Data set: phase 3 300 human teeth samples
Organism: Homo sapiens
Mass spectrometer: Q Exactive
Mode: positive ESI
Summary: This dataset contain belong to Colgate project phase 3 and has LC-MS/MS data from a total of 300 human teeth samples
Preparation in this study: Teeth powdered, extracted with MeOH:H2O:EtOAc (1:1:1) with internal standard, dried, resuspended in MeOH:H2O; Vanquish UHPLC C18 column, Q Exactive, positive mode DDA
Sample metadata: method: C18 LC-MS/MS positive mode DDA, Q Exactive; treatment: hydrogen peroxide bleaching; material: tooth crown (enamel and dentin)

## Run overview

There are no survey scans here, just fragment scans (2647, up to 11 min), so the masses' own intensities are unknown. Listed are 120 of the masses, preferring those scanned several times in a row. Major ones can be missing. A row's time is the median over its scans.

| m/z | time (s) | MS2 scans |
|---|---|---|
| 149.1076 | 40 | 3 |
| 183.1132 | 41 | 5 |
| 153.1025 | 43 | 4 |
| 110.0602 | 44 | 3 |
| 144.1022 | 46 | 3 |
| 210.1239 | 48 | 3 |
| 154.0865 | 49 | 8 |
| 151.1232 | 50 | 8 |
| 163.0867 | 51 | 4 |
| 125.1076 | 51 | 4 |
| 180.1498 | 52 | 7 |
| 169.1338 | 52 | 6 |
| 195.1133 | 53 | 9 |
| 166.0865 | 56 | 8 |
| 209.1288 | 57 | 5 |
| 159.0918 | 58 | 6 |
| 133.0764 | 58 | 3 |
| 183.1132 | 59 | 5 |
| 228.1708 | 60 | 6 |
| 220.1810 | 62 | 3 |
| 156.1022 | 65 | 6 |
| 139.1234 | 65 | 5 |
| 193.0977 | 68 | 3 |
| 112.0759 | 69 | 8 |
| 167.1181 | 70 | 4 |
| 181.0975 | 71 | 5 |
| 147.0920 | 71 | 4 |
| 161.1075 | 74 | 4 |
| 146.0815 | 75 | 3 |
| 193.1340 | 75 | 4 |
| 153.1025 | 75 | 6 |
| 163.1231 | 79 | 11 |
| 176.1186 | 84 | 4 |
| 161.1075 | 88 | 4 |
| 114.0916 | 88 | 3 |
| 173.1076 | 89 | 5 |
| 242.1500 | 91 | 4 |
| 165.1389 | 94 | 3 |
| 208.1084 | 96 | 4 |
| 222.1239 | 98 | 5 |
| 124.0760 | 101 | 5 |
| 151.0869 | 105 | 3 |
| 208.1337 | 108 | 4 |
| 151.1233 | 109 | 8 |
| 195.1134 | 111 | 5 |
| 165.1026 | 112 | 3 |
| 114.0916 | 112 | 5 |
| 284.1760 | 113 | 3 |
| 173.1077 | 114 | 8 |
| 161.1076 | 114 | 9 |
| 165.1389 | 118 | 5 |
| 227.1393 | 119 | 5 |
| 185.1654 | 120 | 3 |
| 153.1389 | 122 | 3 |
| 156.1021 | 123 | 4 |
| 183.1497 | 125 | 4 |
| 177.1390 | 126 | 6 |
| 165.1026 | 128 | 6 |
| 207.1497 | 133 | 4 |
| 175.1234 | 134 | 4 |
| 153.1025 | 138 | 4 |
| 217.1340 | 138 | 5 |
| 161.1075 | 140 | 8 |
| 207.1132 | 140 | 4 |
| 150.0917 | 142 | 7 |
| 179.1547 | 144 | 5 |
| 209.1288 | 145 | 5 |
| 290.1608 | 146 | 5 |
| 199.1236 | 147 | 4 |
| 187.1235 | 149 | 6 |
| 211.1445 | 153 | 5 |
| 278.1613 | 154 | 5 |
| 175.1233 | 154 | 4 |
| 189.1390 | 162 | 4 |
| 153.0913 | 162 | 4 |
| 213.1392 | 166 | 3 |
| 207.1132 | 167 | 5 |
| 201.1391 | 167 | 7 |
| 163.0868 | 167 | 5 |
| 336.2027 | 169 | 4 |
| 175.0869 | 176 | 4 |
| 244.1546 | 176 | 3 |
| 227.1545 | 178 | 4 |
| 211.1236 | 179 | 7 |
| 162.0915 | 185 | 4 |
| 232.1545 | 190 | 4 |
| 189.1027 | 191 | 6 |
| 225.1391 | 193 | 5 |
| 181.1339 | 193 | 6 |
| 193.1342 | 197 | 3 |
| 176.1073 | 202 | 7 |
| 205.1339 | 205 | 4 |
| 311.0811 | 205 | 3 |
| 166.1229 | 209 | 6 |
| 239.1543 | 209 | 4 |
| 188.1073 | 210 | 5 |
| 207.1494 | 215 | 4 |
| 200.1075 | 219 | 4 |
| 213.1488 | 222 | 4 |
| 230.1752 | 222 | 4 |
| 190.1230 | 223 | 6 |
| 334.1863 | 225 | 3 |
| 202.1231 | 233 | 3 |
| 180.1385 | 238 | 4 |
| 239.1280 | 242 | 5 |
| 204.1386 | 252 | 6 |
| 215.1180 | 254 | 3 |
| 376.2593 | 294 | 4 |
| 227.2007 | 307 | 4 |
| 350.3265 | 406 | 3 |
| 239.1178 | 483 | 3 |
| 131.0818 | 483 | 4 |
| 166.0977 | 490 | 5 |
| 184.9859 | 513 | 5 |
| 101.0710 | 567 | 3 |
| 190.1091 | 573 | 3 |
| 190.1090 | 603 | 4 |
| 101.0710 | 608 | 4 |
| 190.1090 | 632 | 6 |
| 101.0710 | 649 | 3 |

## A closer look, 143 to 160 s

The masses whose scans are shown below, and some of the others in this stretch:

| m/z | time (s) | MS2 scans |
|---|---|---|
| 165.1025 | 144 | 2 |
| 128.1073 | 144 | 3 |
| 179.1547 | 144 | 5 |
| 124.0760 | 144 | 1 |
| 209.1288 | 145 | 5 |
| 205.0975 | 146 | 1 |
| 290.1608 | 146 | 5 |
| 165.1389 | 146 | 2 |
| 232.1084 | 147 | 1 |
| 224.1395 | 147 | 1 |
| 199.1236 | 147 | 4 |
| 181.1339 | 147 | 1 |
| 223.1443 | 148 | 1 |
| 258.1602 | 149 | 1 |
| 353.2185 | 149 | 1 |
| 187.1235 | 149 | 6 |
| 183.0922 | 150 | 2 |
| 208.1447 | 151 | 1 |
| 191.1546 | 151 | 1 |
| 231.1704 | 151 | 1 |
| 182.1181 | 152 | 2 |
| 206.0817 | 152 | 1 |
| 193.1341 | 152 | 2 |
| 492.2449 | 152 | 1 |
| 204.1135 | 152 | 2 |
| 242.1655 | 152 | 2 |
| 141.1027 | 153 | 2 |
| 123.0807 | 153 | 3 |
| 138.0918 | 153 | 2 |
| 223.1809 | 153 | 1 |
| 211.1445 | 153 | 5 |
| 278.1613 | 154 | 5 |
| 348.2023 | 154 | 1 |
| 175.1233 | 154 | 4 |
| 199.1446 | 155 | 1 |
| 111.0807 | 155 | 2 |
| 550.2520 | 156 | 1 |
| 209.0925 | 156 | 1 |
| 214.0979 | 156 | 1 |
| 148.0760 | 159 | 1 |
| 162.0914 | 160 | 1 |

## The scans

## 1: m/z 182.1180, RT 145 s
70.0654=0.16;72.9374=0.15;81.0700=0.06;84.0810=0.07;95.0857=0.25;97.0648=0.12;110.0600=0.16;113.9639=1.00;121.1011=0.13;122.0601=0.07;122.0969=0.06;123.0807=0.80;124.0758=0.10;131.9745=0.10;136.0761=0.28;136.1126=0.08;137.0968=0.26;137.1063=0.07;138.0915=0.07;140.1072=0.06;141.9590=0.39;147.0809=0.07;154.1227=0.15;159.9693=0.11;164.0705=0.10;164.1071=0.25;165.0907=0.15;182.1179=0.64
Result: C10H16NO2+; most likely C10H15NO2 as [M+H]+. No structure assigned.
Peak formulas, by exact mass:
  182.1179 = C10H16NO2+ (precursor)
  165.0907 = C10H13O2+
  164.1071 = C10H14NO+
  154.1227 = C9H16NO+
  147.0809 = C10H11O+
  140.1072 = C8H14NO+
  138.0915 = C8H12NO+
  137.0968 = C9H13O+
  136.1126 = C9H14N+
  136.0761 = C8H10NO+
  124.0758 = C7H10NO+
  123.0807 = C8H11O+
  122.0969 = C8H12N+
  122.0601 = C7H8NO+
  121.1011 = C9H13+
  110.0600 = C6H8NO+
  97.0648 = C6H9O+
  95.0857 = C7H11+
  84.0810 = C5H10N+
  81.0700 = C6H9+
  70.0654 = C4H8N+

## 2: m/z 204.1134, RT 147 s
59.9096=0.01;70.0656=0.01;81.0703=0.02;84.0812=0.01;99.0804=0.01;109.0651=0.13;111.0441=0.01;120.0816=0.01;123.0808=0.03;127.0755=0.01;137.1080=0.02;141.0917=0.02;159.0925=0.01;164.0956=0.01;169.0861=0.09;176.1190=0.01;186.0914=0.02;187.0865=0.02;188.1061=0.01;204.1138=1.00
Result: Tentative composition C11H14N3O+. This scan alone may not settle the call.
Peak formulas, by exact mass:
  204.1138 = C11H14N3O+ (precursor)
  187.0865 = C11H11N2O+
  176.1190 = C10H14N3+
  159.0925 = C10H11N2+
  137.1080 = C8H13N2+
  123.0808 = C8H11O+
  120.0816 = C8H10N+
  109.0651 = C7H9O+
  99.0804 = C6H11O+
  84.0812 = C5H10N+
  81.0703 = C6H9+
  70.0656 = C4H8N+

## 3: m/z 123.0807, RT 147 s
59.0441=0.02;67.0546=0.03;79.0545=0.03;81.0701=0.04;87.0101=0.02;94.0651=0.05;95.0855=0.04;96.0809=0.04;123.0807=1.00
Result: C8H11O+; most likely C8H10O as [M+H]+. No structure assigned.
Peak formulas, by exact mass:
  123.0807 = C8H11O+ (precursor)
  95.0855 = C7H11+
  81.0701 = C6H9+
  79.0545 = C6H7+
  67.0546 = C5H7+

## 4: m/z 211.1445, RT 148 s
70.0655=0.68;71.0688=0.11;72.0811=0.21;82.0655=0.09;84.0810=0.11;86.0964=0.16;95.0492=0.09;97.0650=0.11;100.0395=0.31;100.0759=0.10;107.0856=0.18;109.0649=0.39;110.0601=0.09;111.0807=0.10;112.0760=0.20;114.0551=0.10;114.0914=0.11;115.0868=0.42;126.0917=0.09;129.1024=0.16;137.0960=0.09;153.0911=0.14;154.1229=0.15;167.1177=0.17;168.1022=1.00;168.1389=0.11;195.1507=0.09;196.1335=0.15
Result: Tentative composition C11H19N2O2+.
Peak formulas, by exact mass:
  168.1389 = C10H18NO+
  168.1022 = C9H14NO2+
  167.1177 = C9H15N2O+
  154.1229 = C9H16NO+
  153.0911 = C9H13O2+
  137.0960 = C9H13O+
  129.1024 = C6H13N2O+
  126.0917 = C7H12NO+
  115.0868 = C5H11N2O+
  114.0914 = C6H12NO+
  114.0551 = C5H8NO2+
  112.0760 = C6H10NO+
  111.0807 = C7H11O+
  110.0601 = C6H8NO+
  109.0649 = C7H9O+
  107.0856 = C8H11+
  100.0759 = C5H10NO+
  100.0395 = C4H6NO2+
  97.0650 = C6H9O+
  95.0492 = C6H7O+
  86.0964 = C5H12N+
  84.0810 = C5H10N+
  82.0655 = C5H8N+
  72.0811 = C4H10N+
  70.0655 = C4H8N+

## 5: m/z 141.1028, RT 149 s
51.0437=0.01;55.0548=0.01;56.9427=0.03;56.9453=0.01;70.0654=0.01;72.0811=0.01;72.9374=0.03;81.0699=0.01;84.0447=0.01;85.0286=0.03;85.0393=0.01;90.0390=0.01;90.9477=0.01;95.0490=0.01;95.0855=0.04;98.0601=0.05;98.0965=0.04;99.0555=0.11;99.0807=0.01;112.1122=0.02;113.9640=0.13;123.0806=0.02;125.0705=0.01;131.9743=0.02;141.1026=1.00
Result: C7H13N2O+; most likely C7H12N2O as [M+H]+. No structure assigned.

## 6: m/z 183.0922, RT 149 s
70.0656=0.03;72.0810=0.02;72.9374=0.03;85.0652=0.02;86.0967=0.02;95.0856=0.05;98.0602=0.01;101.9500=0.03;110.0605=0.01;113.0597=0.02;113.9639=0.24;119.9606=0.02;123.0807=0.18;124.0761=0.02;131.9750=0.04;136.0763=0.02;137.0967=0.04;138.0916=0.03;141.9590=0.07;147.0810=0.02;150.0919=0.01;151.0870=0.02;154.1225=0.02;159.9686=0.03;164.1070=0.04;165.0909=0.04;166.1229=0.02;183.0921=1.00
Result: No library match. Formula: undetermined. By mass alone: 95.0856 C7H11+.

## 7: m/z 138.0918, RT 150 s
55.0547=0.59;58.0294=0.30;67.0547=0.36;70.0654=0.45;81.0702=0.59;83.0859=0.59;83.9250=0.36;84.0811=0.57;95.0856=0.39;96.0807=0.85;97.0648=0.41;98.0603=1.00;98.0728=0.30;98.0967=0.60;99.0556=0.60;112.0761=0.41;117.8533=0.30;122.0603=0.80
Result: Composition C8H12NO+; not identified further.
Peak formulas, by exact mass:
  122.0603 = C7H8NO+
  112.0761 = C6H10NO+
  98.0603 = C5H8NO+
  97.0648 = C6H9O+
  96.0807 = C6H10N+
  95.0856 = C7H11+
  84.0811 = C5H10N+
  83.0859 = C6H11+
  81.0702 = C6H9+
  70.0654 = C4H8N+
  67.0547 = C5H7+
  58.0294 = C2H4NO+
  55.0547 = C4H7+

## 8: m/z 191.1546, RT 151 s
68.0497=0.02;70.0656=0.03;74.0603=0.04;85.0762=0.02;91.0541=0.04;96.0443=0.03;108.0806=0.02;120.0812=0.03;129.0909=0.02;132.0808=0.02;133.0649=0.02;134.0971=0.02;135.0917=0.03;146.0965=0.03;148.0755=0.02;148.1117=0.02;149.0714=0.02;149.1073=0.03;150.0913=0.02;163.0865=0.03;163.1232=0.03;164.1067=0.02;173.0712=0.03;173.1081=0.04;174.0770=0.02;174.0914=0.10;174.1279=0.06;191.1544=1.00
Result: Tentative composition C12H19N2+. This scan alone may not settle the call.

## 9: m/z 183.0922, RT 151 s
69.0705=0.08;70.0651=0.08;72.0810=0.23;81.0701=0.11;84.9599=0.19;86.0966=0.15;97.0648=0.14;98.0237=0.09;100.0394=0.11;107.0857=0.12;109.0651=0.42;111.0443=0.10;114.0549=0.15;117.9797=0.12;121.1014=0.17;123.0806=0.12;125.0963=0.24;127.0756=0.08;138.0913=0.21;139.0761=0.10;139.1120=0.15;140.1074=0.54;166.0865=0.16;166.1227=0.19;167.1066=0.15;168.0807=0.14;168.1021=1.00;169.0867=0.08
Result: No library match. Formula: undetermined. By mass alone: 121.1014 C9H13+, 107.0857 C8H11+, 81.0701 C6H9+, 69.0705 C5H9+.

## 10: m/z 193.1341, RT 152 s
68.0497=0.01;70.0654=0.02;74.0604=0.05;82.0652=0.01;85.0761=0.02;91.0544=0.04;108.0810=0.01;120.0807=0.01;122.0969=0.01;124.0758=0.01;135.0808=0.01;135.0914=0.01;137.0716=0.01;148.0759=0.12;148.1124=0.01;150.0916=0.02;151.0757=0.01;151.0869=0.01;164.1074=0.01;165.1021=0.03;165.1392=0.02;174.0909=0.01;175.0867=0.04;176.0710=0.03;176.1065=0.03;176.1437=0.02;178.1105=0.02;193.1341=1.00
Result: Tentative composition C11H17N2O+.
Peak formulas, by exact mass:
  193.1341 = C11H17N2O+ (precursor)
  178.1105 = C10H14N2O+•
  176.1065 = C11H14NO+
  165.1392 = C10H17N2+
  165.1021 = C9H13N2O+
  164.1074 = C10H14NO+
  151.0869 = C8H11N2O+
  150.0916 = C9H12NO+
  148.1124 = C10H14N+
  148.0759 = C9H10NO+
  137.0716 = C7H9N2O+
  135.0914 = C8H11N2+
  135.0808 = C9H11O+
  124.0758 = C7H10NO+
  122.0969 = C8H12N+
  120.0807 = C8H10N+
  108.0810 = C7H10N+
  91.0544 = C7H7+
  85.0761 = C4H9N2+
  82.0652 = C5H8N+
  74.0604 = C3H8NO+
  70.0654 = C4H8N+
  68.0497 = C4H6N+

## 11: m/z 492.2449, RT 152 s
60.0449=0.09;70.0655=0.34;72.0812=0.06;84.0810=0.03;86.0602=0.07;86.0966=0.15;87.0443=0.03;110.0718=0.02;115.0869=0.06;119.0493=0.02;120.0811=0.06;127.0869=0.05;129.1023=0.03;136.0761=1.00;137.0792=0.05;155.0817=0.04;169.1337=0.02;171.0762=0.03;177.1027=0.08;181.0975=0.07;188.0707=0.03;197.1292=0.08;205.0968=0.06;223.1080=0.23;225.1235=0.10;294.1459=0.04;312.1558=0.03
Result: C23H34N5O7+; most likely C23H33N5O7 as [M+H]+. No structure assigned.
Peak formulas, by exact mass:
  225.1235 = C11H17N2O3+
  223.1080 = C11H15N2O3+
  205.0968 = C11H13N2O2+
  197.1292 = C10H17N2O2+
  181.0975 = C9H13N2O2+
  177.1027 = C10H13N2O+
  136.0761 = C8H10NO+
  127.0869 = C6H11N2O+
  120.0811 = C8H10N+
  115.0869 = C5H11N2O+
  86.0966 = C5H12N+
  86.0602 = C4H8NO+
  72.0812 = C4H10N+
  70.0655 = C4H8N+
  60.0449 = C2H6NO+

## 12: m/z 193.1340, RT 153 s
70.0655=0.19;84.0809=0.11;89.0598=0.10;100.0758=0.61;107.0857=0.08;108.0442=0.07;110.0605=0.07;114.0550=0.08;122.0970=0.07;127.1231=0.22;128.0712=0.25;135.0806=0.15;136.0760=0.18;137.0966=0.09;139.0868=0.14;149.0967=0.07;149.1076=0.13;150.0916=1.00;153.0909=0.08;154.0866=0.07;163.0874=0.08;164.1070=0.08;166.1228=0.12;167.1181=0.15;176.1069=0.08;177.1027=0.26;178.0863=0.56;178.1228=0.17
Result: Tentative composition C11H17N2O+.
Peak formulas, by exact mass:
  177.1027 = C10H13N2O+
  176.1069 = C11H14NO+
  167.1181 = C9H15N2O+
  166.1228 = C10H16NO+
  164.1070 = C10H14NO+
  163.0874 = C9H11N2O+
  150.0916 = C9H12NO+
  149.1076 = C9H13N2+
  149.0967 = C10H13O+
  139.0868 = C7H11N2O+
  137.0966 = C9H13O+
  136.0760 = C8H10NO+
  135.0806 = C9H11O+
  127.1231 = C7H15N2+
  122.0970 = C8H12N+
  110.0605 = C6H8NO+
  108.0442 = C6H6NO+
  107.0857 = C8H11+
  100.0758 = C5H10NO+
  84.0809 = C5H10N+
  70.0655 = C4H8N+

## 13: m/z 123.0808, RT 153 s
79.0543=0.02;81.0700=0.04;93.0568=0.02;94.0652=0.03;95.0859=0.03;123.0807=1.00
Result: C8H11O+; most likely C8H10O as [M+H]+. No structure assigned.
Possible structures for C8H10O [M+H]+ (probability):
  spiro[3.4]oct-7-en-3-one, O=C1CCC12C=CCC2 0.09
  oct-2-en-6-ynal, CC#CCCC=CC=O 0.09
  bicyclo[4.2.0]oct-2-en-7-one, O=C1CC2C=CCCC12 0.04
  something else 0.78
Peak formulas, by exact mass:
  123.0807 = C8H11O+ (precursor)
  95.0859 = C7H11+
  81.0700 = C6H9+
  79.0543 = C6H7+

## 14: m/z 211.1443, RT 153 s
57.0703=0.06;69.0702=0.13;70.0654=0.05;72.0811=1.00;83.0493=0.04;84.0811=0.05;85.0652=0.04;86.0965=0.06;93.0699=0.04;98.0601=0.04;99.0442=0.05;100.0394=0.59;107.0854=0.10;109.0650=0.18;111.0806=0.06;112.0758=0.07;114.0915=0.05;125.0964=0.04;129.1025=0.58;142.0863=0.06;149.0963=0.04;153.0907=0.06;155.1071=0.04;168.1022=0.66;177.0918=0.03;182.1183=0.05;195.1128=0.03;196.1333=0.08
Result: C11H19N2O2+; most likely C11H18N2O2 as [M+H]+. No structure assigned.
Peak formulas, by exact mass:
  182.1183 = C10H16NO2+
  168.1022 = C9H14NO2+
  155.1071 = C9H15O2+
  153.0907 = C9H13O2+
  142.0863 = C7H12NO2+
  129.1025 = C6H13N2O+
  125.0964 = C8H13O+
  114.0915 = C6H12NO+
  112.0758 = C6H10NO+
  111.0806 = C7H11O+
  109.0650 = C7H9O+
  107.0854 = C8H11+
  100.0394 = C4H6NO2+
  99.0442 = C5H7O2+
  93.0699 = C7H9+
  86.0965 = C5H12N+
  84.0811 = C5H10N+
  72.0811 = C4H10N+
  70.0654 = C4H8N+
  69.0702 = C5H9+
  57.0703 = C4H9+

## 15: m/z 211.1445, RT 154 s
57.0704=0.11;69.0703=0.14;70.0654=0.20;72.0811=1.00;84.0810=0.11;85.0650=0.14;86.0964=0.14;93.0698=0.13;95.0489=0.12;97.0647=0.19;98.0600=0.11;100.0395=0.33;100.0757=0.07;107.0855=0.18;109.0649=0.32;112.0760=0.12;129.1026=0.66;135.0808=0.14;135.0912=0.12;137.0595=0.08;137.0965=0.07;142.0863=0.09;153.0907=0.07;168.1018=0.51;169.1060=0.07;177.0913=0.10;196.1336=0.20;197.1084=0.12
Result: Composition C11H19N2O2+; not identified further.
Peak formulas, by exact mass:
  168.1018 = C9H14NO2+
  153.0907 = C9H13O2+
  142.0863 = C7H12NO2+
  137.0965 = C9H13O+
  137.0595 = C8H9O2+
  135.0912 = C8H11N2+
  135.0808 = C9H11O+
  129.1026 = C6H13N2O+
  112.0760 = C6H10NO+
  109.0649 = C7H9O+
  107.0855 = C8H11+
  100.0757 = C5H10NO+
  100.0395 = C4H6NO2+
  98.0600 = C5H8NO+
  97.0647 = C6H9O+
  95.0489 = C6H7O+
  93.0698 = C7H9+
  86.0964 = C5H12N+
  85.0650 = C5H9O+
  84.0810 = C5H10N+
  72.0811 = C4H10N+
  70.0654 = C4H8N+
  69.0703 = C5H9+
  57.0704 = C4H9+

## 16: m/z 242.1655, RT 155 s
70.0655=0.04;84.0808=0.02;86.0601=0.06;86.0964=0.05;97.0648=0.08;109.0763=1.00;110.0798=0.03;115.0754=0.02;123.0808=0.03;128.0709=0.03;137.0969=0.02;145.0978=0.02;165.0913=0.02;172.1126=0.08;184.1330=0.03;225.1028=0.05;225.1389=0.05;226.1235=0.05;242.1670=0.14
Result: Tentative composition C15H20N3+. This ion alone may not settle the call.
Peak formulas, by exact mass:
  242.1670 = C15H20N3+ (precursor)
  225.1389 = C15H17N2+
  172.1126 = C12H14N+
  109.0763 = C6H9N2+
  86.0964 = C5H12N+

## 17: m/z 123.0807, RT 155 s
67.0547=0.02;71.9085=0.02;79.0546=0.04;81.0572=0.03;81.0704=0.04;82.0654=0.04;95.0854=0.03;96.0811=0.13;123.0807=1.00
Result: C8H11O+; most likely C8H10O as [M+H]+. No structure assigned.

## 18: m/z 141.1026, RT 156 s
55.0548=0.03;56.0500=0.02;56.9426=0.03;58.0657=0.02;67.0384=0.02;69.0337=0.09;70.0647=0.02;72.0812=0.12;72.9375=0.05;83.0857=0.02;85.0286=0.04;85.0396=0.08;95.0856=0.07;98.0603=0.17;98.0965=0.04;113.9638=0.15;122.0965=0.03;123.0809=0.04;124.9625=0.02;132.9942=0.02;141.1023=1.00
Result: C7H13N2O+; most likely C7H12N2O as [M+H]+. No structure assigned.
Peak formulas, by exact mass:
  141.1023 = C7H13N2O+ (precursor)
  98.0965 = C6H12N+
  98.0603 = C5H8NO+
  85.0396 = C3H5N2O+
  83.0857 = C6H11+
  72.0812 = C4H10N+
  70.0647 = C4H8N+
  69.0337 = C4H5O+
  58.0657 = C3H8N+
  56.0500 = C3H6N+
  55.0548 = C4H7+

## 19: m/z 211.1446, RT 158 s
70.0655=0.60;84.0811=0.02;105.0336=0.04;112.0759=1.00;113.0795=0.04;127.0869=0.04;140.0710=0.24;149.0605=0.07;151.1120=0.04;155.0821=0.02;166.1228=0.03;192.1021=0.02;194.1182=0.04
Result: C11H19N2O2+; most likely C11H18N2O2 as [M+H]+. No structure assigned. Likely class: Carboxylic acids and derivatives.
Peak formulas, by exact mass:
  140.0710 = C7H10NO2+
  127.0869 = C6H11N2O+
  112.0759 = C6H10NO+
  70.0655 = C4H8N+

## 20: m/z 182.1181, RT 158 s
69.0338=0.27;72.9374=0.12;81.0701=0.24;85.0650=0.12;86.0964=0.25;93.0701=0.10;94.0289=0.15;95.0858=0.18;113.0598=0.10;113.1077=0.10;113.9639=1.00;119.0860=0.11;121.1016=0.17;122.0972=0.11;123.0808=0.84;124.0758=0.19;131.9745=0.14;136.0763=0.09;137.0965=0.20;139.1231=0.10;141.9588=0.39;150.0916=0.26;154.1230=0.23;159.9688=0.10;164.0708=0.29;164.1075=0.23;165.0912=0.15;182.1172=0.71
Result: C10H16NO2+; most likely C10H15NO2 as [M+H]+. No structure assigned.
Peak formulas, by exact mass:
  182.1172 = C10H16NO2+ (precursor)
  165.0912 = C10H13O2+
  164.1075 = C10H14NO+
  154.1230 = C9H16NO+
  150.0916 = C9H12NO+
  137.0965 = C9H13O+
  136.0763 = C8H10NO+
  124.0758 = C7H10NO+
  123.0808 = C8H11O+
  122.0972 = C8H12N+
  121.1016 = C9H13+
  119.0860 = C9H11+
  113.0598 = C6H9O2+
  95.0858 = C7H11+
  94.0289 = C5H4NO+
  93.0701 = C7H9+
  86.0964 = C5H12N+
  85.0650 = C5H9O+
  81.0701 = C6H9+
  69.0338 = C4H5O+

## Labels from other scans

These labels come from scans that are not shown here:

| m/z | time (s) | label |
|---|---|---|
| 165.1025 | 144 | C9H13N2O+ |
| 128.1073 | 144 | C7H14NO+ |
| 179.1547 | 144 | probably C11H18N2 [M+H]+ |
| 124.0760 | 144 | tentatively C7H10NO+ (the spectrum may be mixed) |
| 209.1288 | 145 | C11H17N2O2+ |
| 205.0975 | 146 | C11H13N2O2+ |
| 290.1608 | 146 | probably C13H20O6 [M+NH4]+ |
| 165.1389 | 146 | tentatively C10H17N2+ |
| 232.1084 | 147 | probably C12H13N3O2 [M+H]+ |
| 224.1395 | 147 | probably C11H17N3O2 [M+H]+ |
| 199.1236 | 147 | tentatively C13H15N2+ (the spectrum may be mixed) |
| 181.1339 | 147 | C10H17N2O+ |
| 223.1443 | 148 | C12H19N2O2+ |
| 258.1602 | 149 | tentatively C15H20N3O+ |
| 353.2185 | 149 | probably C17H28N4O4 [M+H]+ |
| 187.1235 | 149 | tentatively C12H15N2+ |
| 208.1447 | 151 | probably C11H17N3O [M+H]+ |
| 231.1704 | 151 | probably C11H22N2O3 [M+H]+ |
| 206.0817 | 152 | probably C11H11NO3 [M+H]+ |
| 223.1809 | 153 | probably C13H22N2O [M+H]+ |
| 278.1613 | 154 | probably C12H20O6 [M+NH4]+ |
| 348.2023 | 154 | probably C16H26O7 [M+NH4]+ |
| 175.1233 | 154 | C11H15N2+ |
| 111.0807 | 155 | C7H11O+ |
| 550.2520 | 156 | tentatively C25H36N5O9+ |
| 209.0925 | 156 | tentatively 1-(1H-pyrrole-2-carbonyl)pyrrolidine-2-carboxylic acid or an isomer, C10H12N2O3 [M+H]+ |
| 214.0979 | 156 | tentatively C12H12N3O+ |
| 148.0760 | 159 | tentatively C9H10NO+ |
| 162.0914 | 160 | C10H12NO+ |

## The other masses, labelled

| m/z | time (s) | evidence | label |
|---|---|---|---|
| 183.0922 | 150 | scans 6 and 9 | unknown |
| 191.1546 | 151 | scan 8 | tentatively C12H19N2+ |
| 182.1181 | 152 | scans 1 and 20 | probably C10H15NO2 [M+H]+ |
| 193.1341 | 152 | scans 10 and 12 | tentatively C11H17N2O+ |
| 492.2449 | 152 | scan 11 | probably C23H33N5O7 [M+H]+ |
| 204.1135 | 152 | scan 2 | tentatively C11H14N3O+ |
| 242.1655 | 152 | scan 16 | tentatively C15H20N3+ |
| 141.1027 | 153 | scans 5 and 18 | probably C7H12N2O [M+H]+ |
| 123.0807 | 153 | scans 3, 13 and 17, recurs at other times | probably C8H10O [M+H]+ (perhaps background, or a peak's tail) |
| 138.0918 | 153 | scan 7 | C8H12NO+ |
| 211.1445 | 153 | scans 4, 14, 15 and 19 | probably C11H18N2O2 [M+H]+ |
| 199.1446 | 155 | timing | probably [M+NH4]+ of the molecule that gives 182.1181 (C10H15NO2) |

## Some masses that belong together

- At 152 s, 2 masses probably come from one molecule, C10H15NO2: 182.1181 [M+H]+ and 199.1446 [M+NH4]+.